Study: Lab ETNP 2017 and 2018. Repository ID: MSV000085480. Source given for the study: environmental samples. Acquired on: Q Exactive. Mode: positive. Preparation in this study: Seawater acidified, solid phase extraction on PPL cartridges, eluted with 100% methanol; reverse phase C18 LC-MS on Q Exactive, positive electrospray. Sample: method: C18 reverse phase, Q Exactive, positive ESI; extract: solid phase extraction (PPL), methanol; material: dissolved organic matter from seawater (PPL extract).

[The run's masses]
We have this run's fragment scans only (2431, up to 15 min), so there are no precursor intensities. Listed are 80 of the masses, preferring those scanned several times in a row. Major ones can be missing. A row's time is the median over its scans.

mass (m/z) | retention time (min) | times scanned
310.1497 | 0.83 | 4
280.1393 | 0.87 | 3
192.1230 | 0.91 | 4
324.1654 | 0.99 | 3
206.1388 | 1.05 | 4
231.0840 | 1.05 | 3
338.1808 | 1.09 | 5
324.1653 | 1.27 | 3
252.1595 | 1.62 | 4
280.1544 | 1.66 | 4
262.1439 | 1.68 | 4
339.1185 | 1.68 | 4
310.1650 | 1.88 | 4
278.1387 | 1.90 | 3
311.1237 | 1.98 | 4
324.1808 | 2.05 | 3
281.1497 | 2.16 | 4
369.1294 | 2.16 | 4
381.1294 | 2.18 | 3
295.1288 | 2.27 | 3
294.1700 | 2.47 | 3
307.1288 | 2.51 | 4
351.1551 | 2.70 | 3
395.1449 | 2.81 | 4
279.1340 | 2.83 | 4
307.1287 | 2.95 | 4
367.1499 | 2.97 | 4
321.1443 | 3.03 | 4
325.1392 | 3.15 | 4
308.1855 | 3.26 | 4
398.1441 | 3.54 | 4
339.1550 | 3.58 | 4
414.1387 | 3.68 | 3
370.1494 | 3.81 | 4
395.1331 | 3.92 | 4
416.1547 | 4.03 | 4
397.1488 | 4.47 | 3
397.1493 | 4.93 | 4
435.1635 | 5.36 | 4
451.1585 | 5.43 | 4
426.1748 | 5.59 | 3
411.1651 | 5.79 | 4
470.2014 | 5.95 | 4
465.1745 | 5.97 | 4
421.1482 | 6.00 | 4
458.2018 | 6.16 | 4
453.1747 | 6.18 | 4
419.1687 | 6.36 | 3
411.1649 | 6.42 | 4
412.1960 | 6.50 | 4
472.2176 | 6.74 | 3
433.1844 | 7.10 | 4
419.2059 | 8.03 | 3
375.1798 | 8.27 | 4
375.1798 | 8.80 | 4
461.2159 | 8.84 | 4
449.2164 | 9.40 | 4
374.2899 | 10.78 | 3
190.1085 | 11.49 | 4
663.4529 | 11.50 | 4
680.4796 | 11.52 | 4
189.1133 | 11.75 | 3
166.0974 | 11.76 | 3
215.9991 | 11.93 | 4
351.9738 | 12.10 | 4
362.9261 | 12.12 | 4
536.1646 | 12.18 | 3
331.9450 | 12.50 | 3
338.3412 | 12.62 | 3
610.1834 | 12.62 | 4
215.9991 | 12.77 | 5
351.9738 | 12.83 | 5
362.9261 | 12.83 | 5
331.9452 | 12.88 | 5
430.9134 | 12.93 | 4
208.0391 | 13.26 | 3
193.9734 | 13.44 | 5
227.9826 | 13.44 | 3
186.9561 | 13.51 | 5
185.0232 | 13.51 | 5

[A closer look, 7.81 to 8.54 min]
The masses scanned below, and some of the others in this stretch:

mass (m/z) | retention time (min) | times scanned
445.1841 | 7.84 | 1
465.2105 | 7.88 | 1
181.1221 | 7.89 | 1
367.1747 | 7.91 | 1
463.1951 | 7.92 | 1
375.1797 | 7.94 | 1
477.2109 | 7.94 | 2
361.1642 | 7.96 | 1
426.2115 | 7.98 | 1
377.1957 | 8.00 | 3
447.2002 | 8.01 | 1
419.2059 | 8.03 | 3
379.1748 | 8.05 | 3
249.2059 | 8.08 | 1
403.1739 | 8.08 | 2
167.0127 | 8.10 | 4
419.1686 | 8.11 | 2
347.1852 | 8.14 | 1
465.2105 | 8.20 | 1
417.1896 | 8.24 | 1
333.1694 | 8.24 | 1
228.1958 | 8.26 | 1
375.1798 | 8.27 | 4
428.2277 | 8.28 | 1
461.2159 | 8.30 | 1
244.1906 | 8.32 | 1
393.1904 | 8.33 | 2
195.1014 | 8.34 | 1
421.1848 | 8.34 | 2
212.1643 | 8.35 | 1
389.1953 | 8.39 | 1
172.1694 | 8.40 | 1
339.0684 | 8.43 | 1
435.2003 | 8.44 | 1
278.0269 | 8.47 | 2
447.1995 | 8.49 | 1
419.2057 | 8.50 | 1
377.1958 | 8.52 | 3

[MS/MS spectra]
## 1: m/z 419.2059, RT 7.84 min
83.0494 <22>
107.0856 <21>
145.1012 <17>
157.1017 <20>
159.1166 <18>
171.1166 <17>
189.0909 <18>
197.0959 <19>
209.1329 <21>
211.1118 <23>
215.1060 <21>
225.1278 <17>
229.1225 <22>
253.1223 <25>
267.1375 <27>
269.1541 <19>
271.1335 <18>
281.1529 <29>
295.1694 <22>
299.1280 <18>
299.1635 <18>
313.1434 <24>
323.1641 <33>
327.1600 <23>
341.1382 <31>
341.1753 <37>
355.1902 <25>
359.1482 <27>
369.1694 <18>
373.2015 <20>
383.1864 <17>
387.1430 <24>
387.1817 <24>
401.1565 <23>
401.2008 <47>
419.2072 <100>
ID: Ion formula probably C23H31O7+.
Annotated peaks:
  83.0494: C5H7O+
  107.0856: C8H11+
  145.1012: C11H13+
  157.1017: C12H13+
  159.1166: C12H15+
  171.1166: C13H15+
  189.0909: C12H13O2+
  197.0959: C14H13O+
  209.1329: C16H17+
  211.1118: C15H15O+
  215.1060: C14H15O2+
  225.1278: C16H17O+
  229.1225: C15H17O2+
  253.1223: C17H17O2+
  267.1375: C18H19O2+
  269.1541: C18H21O2+
  271.1335: C17H19O3+
  281.1529: C19H21O2+
  295.1694: C20H23O2+
  299.1280: C18H19O4+
  299.1635: C19H23O3+
  313.1434: C19H21O4+
  323.1641: C21H23O3+
  327.1600: C20H23O4+
  341.1382: C20H21O5+
  341.1753: C21H25O4+
  355.1902: C22H27O4+
  359.1482: C20H23O6+
  369.1694: C22H25O5+
  373.2015: C22H29O5+
  419.2072: C23H31O7+ (precursor)

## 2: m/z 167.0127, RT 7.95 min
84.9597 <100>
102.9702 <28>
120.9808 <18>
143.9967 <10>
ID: Reads as inorganic or metal-containing ion.

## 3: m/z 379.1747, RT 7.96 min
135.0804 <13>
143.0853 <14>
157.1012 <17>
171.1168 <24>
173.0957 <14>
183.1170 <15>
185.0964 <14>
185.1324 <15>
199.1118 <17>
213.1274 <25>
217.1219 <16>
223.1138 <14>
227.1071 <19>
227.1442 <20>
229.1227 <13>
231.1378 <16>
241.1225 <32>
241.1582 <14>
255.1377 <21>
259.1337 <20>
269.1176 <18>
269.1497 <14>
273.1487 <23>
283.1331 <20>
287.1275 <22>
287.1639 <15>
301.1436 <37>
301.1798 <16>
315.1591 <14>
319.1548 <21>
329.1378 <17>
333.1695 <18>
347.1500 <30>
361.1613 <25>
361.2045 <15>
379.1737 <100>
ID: Likely formula C20H26O7 ([M+H]+, ion C20H27O7+).
Annotated peaks:
  135.0804: C9H11O+
  143.0853: C11H11+
  157.1012: C12H13+
  171.1168: C13H15+
  173.0957: C12H13O+
  183.1170: C14H15+
  185.0964: C13H13O+
  185.1324: C14H17+
  199.1118: C14H15O+
  213.1274: C15H17O+
  217.1219: C14H17O2+
  227.1071: C15H15O2+
  229.1227: C15H17O2+
  231.1378: C15H19O2+
  241.1225: C16H17O2+
  241.1582: C17H21O+
  255.1377: C17H19O2+
  259.1337: C16H19O3+
  269.1176: C17H17O3+
  273.1487: C17H21O3+
  283.1331: C18H19O3+
  287.1275: C17H19O4+
  287.1639: C18H23O3+
  301.1436: C18H21O4+
  301.1798: C19H25O3+
  315.1591: C19H23O4+
  319.1548: C18H23O5+
  329.1378: C19H21O5+
  333.1695: C19H25O5+
  379.1737: C20H27O7+ (precursor)

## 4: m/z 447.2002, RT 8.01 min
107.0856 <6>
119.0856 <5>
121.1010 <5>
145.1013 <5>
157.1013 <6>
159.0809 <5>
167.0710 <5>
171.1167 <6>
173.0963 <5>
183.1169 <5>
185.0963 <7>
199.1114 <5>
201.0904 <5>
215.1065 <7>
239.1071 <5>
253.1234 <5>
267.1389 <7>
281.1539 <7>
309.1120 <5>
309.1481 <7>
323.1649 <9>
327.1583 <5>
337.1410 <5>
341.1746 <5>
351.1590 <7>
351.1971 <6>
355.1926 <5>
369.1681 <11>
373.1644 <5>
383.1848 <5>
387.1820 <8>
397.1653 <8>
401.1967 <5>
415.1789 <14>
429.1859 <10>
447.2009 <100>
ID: The ion is C24H31O8+. This scan alone may not settle the call.
Annotated peaks:
  107.0856: C8H11+
  119.0856: C9H11+
  121.1010: C9H13+
  145.1013: C11H13+
  157.1013: C12H13+
  159.0809: C11H11O+
  167.0710: C9H11O3+
  171.1167: C13H15+
  173.0963: C12H13O+
  183.1169: C14H15+
  185.0963: C13H13O+
  199.1114: C14H15O+
  201.0904: C13H13O2+
  215.1065: C14H15O2+
  239.1071: C16H15O2+
  267.1389: C18H19O2+
  281.1539: C19H21O2+
  309.1481: C20H21O3+
  323.1649: C21H23O3+
  327.1583: C20H23O4+
  341.1746: C21H25O4+
  351.1590: C22H23O4+
  373.1644: C21H25O6+
  383.1848: C23H27O5+
  397.1653: C23H25O6+
  401.1967: C23H29O6+
  447.2009: C24H31O8+ (precursor)

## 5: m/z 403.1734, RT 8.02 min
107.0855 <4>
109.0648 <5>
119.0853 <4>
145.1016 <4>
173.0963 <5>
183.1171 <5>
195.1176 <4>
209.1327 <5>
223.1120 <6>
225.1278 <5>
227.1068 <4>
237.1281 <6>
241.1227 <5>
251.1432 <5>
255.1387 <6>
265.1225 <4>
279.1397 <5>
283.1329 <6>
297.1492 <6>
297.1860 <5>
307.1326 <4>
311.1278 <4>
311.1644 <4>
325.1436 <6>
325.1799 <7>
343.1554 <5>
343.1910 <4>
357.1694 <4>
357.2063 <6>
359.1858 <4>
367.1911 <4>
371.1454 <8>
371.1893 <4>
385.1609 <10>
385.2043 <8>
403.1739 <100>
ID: Ion formula probably C22H27O7+. This scan alone may not settle the call.
Annotated peaks:
  107.0855: C8H11+
  109.0648: C7H9O+
  119.0853: C9H11+
  145.1016: C11H13+
  173.0963: C12H13O+
  183.1171: C14H15+
  195.1176: C15H15+
  209.1327: C16H17+
  223.1120: C16H15O+
  225.1278: C16H17O+
  227.1068: C15H15O2+
  237.1281: C17H17O+
  241.1227: C16H17O2+
  251.1432: C18H19O+
  255.1387: C17H19O2+
  265.1225: C18H17O2+
  283.1329: C18H19O3+
  297.1492: C19H21O3+
  307.1326: C20H19O3+
  311.1278: C19H19O4+
  311.1644: C20H23O3+
  325.1436: C20H21O4+
  325.1799: C21H25O3+
  357.1694: C21H25O5+
  359.1858: C21H27O5+
  403.1739: C22H27O7+ (precursor)

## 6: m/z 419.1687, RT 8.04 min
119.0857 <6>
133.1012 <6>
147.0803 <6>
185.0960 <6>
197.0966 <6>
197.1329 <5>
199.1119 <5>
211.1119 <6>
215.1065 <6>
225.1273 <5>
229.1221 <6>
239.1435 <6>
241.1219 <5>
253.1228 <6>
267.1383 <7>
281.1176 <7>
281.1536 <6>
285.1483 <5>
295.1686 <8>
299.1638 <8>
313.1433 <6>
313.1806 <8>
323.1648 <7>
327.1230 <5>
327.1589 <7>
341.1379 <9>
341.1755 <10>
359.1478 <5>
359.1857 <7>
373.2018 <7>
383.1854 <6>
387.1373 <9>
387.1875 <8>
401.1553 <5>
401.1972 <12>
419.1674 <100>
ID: Ion formula probably C22H27O8+. Another ion of the same compound would help confirm this.
Annotated peaks:
  119.0857: C9H11+
  133.1012: C10H13+
  147.0803: C10H11O+
  185.0960: C13H13O+
  197.0966: C14H13O+
  197.1329: C15H17+
  199.1119: C14H15O+
  211.1119: C15H15O+
  215.1065: C14H15O2+
  225.1273: C16H17O+
  229.1221: C15H17O2+
  239.1435: C17H19O+
  241.1219: C16H17O2+
  253.1228: C17H17O2+
  267.1383: C18H19O2+
  281.1176: C18H17O3+
  281.1536: C19H21O2+
  285.1483: C18H21O3+
  295.1686: C20H23O2+
  299.1638: C19H23O3+
  313.1433: C19H21O4+
  313.1806: C20H25O3+
  323.1648: C21H23O3+
  327.1230: C19H19O5+
  327.1589: C20H23O4+
  341.1379: C20H21O5+
  341.1755: C21H25O4+
  419.1674: C22H27O8+ (precursor)

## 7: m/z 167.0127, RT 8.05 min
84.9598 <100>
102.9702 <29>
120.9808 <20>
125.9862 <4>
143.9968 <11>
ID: Reads as inorganic or metal-containing ion.

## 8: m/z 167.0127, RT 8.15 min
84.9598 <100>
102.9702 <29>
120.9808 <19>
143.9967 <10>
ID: Reads as inorganic or metal-containing ion.

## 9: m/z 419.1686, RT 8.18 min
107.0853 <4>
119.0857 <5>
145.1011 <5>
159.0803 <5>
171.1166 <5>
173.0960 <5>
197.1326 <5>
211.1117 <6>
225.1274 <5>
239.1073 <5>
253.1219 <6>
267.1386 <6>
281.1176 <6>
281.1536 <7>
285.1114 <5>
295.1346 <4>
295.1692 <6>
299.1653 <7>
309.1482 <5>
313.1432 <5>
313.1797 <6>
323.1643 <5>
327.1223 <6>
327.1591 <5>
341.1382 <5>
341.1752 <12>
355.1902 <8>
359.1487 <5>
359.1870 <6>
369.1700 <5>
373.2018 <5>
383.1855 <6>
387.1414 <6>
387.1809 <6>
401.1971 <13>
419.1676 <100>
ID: Ion formula probably C22H27O8+. May be an in-source fragment.
Annotated peaks:
  107.0853: C8H11+
  119.0857: C9H11+
  145.1011: C11H13+
  159.0803: C11H11O+
  171.1166: C13H15+
  173.0960: C12H13O+
  197.1326: C15H17+
  211.1117: C15H15O+
  225.1274: C16H17O+
  239.1073: C16H15O2+
  253.1219: C17H17O2+
  267.1386: C18H19O2+
  281.1176: C18H17O3+
  281.1536: C19H21O2+
  285.1114: C17H17O4+
  295.1692: C20H23O2+
  309.1482: C20H21O3+
  313.1432: C19H21O4+
  313.1797: C20H25O3+
  323.1643: C21H23O3+
  327.1223: C19H19O5+
  327.1591: C20H23O4+
  341.1382: C20H21O5+
  341.1752: C21H25O4+
  359.1487: C20H23O6+
  419.1676: C22H27O8+ (precursor)

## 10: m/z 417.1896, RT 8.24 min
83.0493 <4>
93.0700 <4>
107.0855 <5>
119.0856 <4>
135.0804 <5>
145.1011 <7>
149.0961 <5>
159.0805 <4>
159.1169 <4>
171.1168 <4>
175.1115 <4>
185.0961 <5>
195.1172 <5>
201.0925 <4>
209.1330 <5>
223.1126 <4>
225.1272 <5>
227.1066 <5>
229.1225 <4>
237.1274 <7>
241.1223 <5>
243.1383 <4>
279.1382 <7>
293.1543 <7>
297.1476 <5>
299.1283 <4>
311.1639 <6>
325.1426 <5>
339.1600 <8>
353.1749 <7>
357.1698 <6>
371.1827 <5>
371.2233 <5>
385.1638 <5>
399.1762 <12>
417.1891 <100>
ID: Ion formula probably C23H29O7+. This scan alone may not settle the call.
Annotated peaks:
  83.0493: C5H7O+
  93.0700: C7H9+
  107.0855: C8H11+
  119.0856: C9H11+
  135.0804: C9H11O+
  145.1011: C11H13+
  149.0961: C10H13O+
  159.0805: C11H11O+
  159.1169: C12H15+
  171.1168: C13H15+
  175.1115: C12H15O+
  185.0961: C13H13O+
  195.1172: C15H15+
  209.1330: C16H17+
  223.1126: C16H15O+
  225.1272: C16H17O+
  227.1066: C15H15O2+
  229.1225: C15H17O2+
  237.1274: C17H17O+
  241.1223: C16H17O2+
  243.1383: C16H19O2+
  279.1382: C19H19O2+
  293.1543: C20H21O2+
  297.1476: C19H21O3+
  299.1283: C18H19O4+
  311.1639: C20H23O3+
  325.1426: C20H21O4+
  339.1600: C21H23O4+
  353.1749: C22H25O4+
  357.1698: C21H25O5+
  385.1638: C22H25O6+
  417.1891: C23H29O7+ (precursor)

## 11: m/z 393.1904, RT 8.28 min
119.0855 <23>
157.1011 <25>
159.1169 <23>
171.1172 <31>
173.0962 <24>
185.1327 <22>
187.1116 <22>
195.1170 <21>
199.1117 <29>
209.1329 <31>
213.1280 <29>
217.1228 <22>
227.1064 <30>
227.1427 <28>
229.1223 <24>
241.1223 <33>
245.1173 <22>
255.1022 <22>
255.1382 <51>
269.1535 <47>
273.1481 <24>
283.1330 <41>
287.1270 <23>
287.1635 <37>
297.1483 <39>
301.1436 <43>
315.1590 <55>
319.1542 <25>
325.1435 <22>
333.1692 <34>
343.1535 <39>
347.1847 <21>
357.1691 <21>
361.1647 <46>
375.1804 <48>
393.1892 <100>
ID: Likely formula C21H28O7 ([M+H]+, ion C21H29O7+).
Annotated peaks:
  119.0855: C9H11+
  157.1011: C12H13+
  159.1169: C12H15+
  171.1172: C13H15+
  173.0962: C12H13O+
  185.1327: C14H17+
  187.1116: C13H15O+
  195.1170: C15H15+
  199.1117: C14H15O+
  209.1329: C16H17+
  213.1280: C15H17O+
  217.1228: C14H17O2+
  227.1064: C15H15O2+
  227.1427: C16H19O+
  229.1223: C15H17O2+
  241.1223: C16H17O2+
  245.1173: C15H17O3+
  255.1382: C17H19O2+
  269.1535: C18H21O2+
  273.1481: C17H21O3+
  283.1330: C18H19O3+
  287.1270: C17H19O4+
  287.1635: C18H23O3+
  297.1483: C19H21O3+
  301.1436: C18H21O4+
  315.1590: C19H23O4+
  319.1542: C18H23O5+
  325.1435: C20H21O4+
  333.1692: C19H25O5+
  343.1535: C20H23O5+
  347.1847: C20H27O5+
  357.1691: C21H25O5+
  361.1647: C20H25O6+
  375.1804: C21H27O6+
  393.1892: C21H29O7+ (precursor)

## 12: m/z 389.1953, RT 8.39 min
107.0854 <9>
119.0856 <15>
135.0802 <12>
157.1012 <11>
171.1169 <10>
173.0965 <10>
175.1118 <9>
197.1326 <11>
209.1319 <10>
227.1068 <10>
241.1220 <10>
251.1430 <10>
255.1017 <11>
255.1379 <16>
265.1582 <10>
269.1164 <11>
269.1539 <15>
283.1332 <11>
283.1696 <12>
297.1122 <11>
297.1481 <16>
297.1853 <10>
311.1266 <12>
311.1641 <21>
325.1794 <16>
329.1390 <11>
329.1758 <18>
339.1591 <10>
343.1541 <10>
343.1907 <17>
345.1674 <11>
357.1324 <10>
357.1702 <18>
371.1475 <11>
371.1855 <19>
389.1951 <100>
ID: Likely formula C22H28O6 ([M+H]+, ion C22H29O6+).
Annotated peaks:
  107.0854: C8H11+
  119.0856: C9H11+
  135.0802: C9H11O+
  157.1012: C12H13+
  171.1169: C13H15+
  173.0965: C12H13O+
  175.1118: C12H15O+
  197.1326: C15H17+
  209.1319: C16H17+
  227.1068: C15H15O2+
  241.1220: C16H17O2+
  251.1430: C18H19O+
  255.1017: C16H15O3+
  255.1379: C17H19O2+
  265.1582: C19H21O+
  269.1164: C17H17O3+
  269.1539: C18H21O2+
  283.1332: C18H19O3+
  283.1696: C19H23O2+
  297.1481: C19H21O3+
  297.1853: C20H25O2+
  311.1641: C20H23O3+
  325.1794: C21H25O3+
  329.1390: C19H21O5+
  339.1591: C21H23O4+
  343.1541: C20H23O5+
  343.1907: C21H27O4+
  357.1702: C21H25O5+
  371.1855: C22H27O5+
  389.1951: C22H29O6+ (precursor)
Possible structures for C22H28O6 [M+H]+ (probability):
  Quassin, COC1=CC(C)C2CC3OC(=O)CC4C(C)=C(OC)C(=O)C(C2(C)C1=O)C34C 35%
  other 65%

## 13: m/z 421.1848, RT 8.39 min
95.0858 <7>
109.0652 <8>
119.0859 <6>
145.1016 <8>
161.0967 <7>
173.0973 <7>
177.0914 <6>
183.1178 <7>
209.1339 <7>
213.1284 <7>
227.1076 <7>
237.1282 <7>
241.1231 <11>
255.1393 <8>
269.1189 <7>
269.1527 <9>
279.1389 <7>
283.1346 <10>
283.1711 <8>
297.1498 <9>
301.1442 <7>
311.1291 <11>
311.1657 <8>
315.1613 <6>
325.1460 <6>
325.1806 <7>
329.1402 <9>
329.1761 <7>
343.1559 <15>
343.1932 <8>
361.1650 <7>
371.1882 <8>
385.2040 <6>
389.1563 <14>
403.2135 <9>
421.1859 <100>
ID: The ion is C22H29O8+. This scan alone may not settle the call.

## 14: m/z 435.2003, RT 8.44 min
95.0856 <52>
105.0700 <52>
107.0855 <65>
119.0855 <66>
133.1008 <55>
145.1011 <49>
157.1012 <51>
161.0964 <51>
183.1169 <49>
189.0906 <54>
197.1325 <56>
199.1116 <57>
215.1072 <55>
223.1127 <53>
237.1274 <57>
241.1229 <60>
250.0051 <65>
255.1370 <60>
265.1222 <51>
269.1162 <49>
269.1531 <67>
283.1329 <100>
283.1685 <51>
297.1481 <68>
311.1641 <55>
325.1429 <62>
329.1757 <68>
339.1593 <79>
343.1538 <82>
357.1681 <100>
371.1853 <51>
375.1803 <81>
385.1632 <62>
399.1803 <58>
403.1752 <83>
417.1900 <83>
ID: Likely formula C23H30O8 ([M+H]+, ion C23H31O8+). This scan alone may not settle the call.
Annotated peaks:
  95.0856: C7H11+
  105.0700: C8H9+
  107.0855: C8H11+
  119.0855: C9H11+
  133.1008: C10H13+
  145.1011: C11H13+
  157.1012: C12H13+
  161.0964: C11H13O+
  183.1169: C14H15+
  189.0906: C12H13O2+
  197.1325: C15H17+
  199.1116: C14H15O+
  215.1072: C14H15O2+
  237.1274: C17H17O+
  241.1229: C16H17O2+
  255.1370: C17H19O2+
  269.1162: C17H17O3+
  269.1531: C18H21O2+
  283.1329: C18H19O3+
  283.1685: C19H23O2+
  297.1481: C19H21O3+
  311.1641: C20H23O3+
  325.1429: C20H21O4+
  339.1593: C21H23O4+
  343.1538: C20H23O5+
  371.1853: C22H27O5+
  375.1803: C21H27O6+
  399.1803: C23H27O6+
  403.1752: C22H27O7+
  417.1900: C23H29O7+

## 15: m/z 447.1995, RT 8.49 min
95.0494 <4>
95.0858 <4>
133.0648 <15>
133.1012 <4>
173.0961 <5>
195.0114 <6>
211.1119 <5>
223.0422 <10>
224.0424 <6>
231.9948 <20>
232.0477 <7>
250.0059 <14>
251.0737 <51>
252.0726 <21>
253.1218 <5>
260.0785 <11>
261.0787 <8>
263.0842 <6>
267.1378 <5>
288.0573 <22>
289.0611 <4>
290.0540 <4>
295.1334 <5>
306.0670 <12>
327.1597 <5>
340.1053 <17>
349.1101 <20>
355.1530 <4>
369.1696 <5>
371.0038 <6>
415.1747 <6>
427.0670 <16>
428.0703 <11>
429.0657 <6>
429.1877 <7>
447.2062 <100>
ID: Precursor loses CH4O to 415.1747. Low-mass fragments fit 133.1012 C10H13+, 95.0858 C7H11+, 95.0494 C6H7O+.

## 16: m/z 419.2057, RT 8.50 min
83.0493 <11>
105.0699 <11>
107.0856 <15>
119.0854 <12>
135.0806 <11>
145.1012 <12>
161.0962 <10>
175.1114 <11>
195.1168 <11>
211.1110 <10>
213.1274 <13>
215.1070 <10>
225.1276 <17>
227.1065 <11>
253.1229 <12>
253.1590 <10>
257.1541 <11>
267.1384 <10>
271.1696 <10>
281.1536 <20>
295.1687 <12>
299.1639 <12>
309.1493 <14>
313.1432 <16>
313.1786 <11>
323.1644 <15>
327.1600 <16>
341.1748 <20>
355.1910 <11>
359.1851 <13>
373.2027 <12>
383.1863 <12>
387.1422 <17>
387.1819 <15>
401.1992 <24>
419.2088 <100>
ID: Ion formula probably C23H31O7+.
Annotated peaks:
  83.0493: C5H7O+
  105.0699: C8H9+
  107.0856: C8H11+
  119.0854: C9H11+
  135.0806: C9H11O+
  145.1012: C11H13+
  161.0962: C11H13O+
  175.1114: C12H15O+
  195.1168: C15H15+
  211.1110: C15H15O+
  213.1274: C15H17O+
  215.1070: C14H15O2+
  225.1276: C16H17O+
  227.1065: C15H15O2+
  253.1229: C17H17O2+
  253.1590: C18H21O+
  257.1541: C17H21O2+
  267.1384: C18H19O2+
  271.1696: C18H23O2+
  281.1536: C19H21O2+
  295.1687: C20H23O2+
  299.1639: C19H23O3+
  309.1493: C20H21O3+
  313.1432: C19H21O4+
  323.1644: C21H23O3+
  327.1600: C20H23O4+
  341.1748: C21H25O4+
  355.1910: C22H27O4+
  359.1851: C21H27O5+
  383.1863: C23H27O5+
  419.2088: C23H31O7+ (precursor)

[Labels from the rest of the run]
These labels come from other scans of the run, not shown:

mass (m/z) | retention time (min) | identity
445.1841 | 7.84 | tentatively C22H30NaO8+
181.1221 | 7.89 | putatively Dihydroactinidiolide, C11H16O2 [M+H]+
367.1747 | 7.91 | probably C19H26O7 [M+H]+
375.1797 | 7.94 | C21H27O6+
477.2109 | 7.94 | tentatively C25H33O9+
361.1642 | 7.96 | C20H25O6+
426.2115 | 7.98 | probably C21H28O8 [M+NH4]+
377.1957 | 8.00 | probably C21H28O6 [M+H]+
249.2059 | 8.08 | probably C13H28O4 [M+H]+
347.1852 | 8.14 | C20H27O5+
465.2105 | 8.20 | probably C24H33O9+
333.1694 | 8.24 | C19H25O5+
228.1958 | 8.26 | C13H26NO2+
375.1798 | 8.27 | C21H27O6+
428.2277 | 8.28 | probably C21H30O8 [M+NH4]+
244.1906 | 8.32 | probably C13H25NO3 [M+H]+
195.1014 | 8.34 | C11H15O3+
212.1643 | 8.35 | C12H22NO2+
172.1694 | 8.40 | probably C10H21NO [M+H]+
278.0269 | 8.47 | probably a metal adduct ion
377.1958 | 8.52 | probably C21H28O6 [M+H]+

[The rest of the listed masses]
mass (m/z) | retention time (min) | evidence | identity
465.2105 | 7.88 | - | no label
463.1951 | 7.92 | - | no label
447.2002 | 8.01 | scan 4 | probably C24H31O8+
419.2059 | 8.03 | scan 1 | tentatively C23H31O7+
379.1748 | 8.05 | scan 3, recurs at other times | probably C20H26O7 [M+H]+ (perhaps background, or a peak's tail)
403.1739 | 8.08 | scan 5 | tentatively C22H27O7+
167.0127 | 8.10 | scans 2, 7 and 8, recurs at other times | probably an inorganic or metal-containing ion (perhaps background, or a peak's tail)
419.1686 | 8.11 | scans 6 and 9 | tentatively C22H27O8+
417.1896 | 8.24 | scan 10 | tentatively C23H29O7+
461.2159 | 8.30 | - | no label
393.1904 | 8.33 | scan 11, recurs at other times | probably C21H28O7 [M+H]+ (perhaps background, or a peak's tail)
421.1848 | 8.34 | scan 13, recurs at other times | probably C22H29O8+ (perhaps background, or a peak's tail)
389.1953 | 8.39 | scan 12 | probably C22H28O6 [M+H]+
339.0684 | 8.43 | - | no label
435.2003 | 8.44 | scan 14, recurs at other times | probably C23H30O8 [M+H]+ (perhaps background, or a peak's tail)
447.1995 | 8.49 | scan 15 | no label
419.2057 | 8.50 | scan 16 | tentatively C23H31O7+